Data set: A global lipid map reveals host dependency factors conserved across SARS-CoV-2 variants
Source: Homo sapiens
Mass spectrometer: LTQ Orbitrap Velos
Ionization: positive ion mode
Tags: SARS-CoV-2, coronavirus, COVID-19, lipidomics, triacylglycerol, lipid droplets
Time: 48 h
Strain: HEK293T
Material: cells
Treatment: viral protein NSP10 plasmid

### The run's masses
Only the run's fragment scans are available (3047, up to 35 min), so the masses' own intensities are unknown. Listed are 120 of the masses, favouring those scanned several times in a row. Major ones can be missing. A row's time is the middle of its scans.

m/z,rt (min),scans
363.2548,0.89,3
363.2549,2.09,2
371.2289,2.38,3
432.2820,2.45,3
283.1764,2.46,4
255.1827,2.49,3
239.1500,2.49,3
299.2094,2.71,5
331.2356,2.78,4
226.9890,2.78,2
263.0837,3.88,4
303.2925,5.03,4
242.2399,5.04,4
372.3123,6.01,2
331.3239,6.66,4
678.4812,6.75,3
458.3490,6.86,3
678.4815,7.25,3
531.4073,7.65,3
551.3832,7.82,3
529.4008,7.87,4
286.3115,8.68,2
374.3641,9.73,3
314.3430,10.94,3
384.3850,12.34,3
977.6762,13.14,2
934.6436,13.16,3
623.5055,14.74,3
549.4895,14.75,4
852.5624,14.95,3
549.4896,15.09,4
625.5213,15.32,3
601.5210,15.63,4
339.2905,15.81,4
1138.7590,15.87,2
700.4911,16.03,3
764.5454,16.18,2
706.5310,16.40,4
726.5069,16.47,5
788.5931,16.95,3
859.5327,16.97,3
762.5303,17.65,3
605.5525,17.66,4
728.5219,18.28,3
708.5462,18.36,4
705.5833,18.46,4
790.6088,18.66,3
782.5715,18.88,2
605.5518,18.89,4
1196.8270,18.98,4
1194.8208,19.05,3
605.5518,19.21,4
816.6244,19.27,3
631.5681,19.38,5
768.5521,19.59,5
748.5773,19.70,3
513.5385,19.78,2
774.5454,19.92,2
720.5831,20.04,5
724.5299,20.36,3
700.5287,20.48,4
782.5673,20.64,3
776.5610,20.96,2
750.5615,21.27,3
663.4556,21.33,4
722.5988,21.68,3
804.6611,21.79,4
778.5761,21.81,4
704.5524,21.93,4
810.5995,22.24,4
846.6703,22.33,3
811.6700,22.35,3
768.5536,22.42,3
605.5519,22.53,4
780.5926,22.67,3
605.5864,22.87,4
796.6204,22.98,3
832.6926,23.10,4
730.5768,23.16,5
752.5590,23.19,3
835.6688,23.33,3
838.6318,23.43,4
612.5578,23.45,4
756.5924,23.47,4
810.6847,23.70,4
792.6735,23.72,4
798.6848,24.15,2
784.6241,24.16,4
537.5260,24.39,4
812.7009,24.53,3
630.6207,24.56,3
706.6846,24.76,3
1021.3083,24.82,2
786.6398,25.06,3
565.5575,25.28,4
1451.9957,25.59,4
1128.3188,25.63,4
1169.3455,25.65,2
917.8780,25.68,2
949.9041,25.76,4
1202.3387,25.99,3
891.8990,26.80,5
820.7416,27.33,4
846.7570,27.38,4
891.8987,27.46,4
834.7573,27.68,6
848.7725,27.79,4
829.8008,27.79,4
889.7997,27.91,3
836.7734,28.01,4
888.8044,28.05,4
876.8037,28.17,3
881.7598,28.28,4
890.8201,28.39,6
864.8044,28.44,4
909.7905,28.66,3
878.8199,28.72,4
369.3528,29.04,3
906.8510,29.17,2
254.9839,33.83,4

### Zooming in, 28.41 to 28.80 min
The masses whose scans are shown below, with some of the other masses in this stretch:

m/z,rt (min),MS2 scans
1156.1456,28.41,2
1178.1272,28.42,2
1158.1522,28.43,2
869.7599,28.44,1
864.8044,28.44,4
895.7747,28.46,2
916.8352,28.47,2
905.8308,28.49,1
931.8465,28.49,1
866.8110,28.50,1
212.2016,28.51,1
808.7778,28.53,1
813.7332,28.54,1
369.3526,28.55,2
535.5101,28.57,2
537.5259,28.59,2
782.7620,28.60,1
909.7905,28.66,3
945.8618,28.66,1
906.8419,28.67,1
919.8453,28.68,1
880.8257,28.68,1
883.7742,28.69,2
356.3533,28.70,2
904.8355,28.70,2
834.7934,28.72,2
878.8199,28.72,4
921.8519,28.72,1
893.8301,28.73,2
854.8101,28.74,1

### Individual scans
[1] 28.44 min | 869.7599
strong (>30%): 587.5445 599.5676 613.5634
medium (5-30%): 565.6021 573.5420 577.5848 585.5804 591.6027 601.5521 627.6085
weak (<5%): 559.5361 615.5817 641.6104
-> Best ion formula, uncertain: C56H101O6+. This scan alone may not settle the call.

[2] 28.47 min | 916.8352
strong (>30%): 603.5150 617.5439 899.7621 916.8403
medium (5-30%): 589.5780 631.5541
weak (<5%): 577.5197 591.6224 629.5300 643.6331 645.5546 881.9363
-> Best ion formula, uncertain: C58H110NO6+.

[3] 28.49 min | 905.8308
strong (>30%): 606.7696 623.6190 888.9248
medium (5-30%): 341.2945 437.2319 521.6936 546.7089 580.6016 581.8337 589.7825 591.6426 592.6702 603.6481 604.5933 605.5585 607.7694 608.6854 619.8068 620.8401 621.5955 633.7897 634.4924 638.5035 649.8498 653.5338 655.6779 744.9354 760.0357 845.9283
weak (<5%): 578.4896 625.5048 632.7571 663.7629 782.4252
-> Best ion formula, uncertain: C56H109N2O6+. Another ion of the same compound would help confirm this.

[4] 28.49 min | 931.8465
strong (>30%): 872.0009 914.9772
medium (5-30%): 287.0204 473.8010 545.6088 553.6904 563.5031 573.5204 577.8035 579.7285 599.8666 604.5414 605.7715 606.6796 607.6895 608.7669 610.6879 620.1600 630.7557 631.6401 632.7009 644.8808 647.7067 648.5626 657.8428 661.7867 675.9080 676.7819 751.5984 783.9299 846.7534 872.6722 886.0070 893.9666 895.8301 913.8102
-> Best ion formula, uncertain: C58H111N2O6+. Another ion of the same compound would help confirm this.

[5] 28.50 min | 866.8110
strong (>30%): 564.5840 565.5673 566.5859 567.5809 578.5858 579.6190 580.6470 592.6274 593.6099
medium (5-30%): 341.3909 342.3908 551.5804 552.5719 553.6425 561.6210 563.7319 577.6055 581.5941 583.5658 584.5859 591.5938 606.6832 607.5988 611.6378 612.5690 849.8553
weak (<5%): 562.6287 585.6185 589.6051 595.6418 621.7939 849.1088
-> Best ion formula, uncertain: C54H106NO6+. What was isolated is the M+2 isotope of that ion.

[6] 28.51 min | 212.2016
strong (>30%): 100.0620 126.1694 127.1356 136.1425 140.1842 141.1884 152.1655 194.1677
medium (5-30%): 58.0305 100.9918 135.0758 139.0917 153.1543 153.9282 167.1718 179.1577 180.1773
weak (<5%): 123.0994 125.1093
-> Best ion formula, uncertain: C13H26NO+. Some main peaks are unassigned, so the spectrum may be mixed.

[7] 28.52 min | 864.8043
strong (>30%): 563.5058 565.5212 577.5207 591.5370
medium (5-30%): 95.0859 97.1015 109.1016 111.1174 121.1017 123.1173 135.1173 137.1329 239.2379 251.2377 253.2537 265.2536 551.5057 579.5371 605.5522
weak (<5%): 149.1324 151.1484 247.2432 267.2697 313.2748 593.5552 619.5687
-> Level 3: TG 51:1 | C54H102O6 | [M+NH4]+. Sum composition; the individual chains are not resolved.
Assigned peaks: 95.0859: C7H11+; 97.1015: C7H13+; 109.1016: C8H13+; 111.1174: C8H15+; 121.1017: C9H13+; 123.1173: C9H15+; 135.1173: C10H15+; 137.1329: C10H17+; 239.2379: C16H31O+; 247.2432: C18H31+; 251.2377: C17H31O+; 253.2537: C17H33O+; 265.2536: C18H33O+; 551.5057: C35H67O4+; 563.5058: C36H67O4+; 565.5212: C36H69O4+; 577.5207: C37H69O4+; 579.5371: C37H71O4+; 591.5370: C38H71O4+; 605.5522: C39H73O4+

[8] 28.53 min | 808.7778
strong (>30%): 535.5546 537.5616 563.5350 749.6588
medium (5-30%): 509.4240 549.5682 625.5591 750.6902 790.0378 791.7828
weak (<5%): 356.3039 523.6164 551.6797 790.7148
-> Best ion formula, uncertain: C51H102NO5+.

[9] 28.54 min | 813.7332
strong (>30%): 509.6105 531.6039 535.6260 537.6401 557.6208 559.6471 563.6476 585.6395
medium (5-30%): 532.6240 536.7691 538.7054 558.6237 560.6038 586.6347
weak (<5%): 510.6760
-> Best ion formula, uncertain: C51H98NaO5+. Another ion of the same compound would help confirm this.

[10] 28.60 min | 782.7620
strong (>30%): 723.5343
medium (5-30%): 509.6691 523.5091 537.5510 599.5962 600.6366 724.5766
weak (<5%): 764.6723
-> Best ion formula, uncertain: C49H100NO5+. Some main peaks are unassigned, so the spectrum may be mixed.

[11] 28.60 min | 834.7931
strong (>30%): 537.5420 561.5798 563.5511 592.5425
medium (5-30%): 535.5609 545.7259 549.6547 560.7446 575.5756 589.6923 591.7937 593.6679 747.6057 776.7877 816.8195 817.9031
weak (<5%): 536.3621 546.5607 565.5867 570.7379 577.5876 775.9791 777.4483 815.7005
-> Best ion formula, uncertain: C53H104NO5+.

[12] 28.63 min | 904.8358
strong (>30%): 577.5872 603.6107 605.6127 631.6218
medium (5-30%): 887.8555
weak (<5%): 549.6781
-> Best ion formula, uncertain: C57H110NO6+. This scan alone may not settle the call.
Assigned peaks: 603.6107: C41H79O2+

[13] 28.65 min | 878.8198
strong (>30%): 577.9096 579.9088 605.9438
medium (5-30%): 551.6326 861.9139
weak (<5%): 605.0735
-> Best ion formula, uncertain: C55H108NO6+. Some main peaks are unassigned, so the spectrum may be mixed.

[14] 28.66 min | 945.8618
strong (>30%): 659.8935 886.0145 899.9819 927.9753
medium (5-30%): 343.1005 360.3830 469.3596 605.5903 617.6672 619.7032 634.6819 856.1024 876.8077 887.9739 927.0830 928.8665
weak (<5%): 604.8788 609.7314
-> Best ion formula, uncertain: C59H113N2O6+. Another ion of the same compound would help confirm this. Some main peaks are unassigned, so the spectrum may be mixed.

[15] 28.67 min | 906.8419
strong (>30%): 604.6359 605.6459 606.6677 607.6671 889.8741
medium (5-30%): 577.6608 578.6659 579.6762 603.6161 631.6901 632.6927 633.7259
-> Best ion formula, uncertain: C57H110NO6+. What was isolated is the M+2 isotope of that ion.

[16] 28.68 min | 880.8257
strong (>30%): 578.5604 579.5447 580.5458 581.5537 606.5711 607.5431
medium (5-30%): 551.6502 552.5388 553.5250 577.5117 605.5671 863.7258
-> Composition C55H108NO6+; not identified further. What was isolated is the M+2 isotope of that ion.

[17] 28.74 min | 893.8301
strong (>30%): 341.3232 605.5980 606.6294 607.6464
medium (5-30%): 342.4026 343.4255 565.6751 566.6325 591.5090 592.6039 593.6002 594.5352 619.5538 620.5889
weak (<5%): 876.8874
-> Best ion formula, uncertain: C55H109N2O6+. Another ion of the same compound would help confirm this.

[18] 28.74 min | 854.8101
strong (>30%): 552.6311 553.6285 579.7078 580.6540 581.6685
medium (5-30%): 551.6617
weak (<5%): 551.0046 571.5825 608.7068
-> Composition C53H106NO6+; not identified further. What was isolated is the M+2 isotope of that ion.

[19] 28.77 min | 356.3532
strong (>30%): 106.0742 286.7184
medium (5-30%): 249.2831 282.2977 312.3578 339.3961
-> Composition C22H46NO2+; not identified further.

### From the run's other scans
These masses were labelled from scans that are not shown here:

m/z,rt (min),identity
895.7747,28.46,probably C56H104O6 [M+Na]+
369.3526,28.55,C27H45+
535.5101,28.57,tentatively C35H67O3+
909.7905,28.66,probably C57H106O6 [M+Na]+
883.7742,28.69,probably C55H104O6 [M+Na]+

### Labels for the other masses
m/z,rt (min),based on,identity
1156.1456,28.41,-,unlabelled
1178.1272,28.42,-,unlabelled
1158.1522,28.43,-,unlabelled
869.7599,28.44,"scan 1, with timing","tentatively C56H101O6+, though it may just be [M+Na]+ of the molecule that gives 864.8044 (TG 51:1)"
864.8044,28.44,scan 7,"TG 51:1, C54H102O6 [M+NH4]+"
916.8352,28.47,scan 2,tentatively C58H110NO6+
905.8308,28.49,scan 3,tentatively C56H109N2O6+
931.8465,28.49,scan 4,tentatively C58H111N2O6+
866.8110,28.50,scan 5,perhaps an isotope peak of C54H106NO6+
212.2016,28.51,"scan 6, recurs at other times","tentatively C13H26NO+ (the spectrum may be mixed) (perhaps background, or a peak's tail)"
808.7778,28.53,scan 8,tentatively C51H102NO5+
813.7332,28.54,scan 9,tentatively C51H98NaO5+
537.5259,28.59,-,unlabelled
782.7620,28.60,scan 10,tentatively C49H100NO5+ (the spectrum may be mixed)
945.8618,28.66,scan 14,tentatively C59H113N2O6+ (the spectrum may be mixed)
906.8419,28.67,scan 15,perhaps an isotope peak of C57H110NO6+
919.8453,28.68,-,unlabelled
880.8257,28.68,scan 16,perhaps an isotope peak of C55H108NO6+
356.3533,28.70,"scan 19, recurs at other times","probably C22H46NO2+ (perhaps background, or a peak's tail)"
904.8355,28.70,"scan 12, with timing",probably [M+NH4]+ of the molecule that gives 909.7905 (C57H106O6)
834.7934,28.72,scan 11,tentatively C53H104NO5+
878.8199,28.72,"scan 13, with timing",probably [M+NH4]+ of the molecule that gives 883.7742 (C55H104O6)
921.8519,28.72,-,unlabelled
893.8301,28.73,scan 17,tentatively C55H109N2O6+
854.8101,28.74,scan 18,perhaps an isotope peak of C53H106NO6+

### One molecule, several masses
- At 28.66 min, 2 masses probably come from one molecule, C57H106O6: 909.7905 [M+Na]+ and 904.8355 [M+NH4]+.
- At 28.69 min, 2 masses probably come from one molecule, C55H104O6: 883.7742 [M+Na]+ and 878.8199 [M+NH4]+.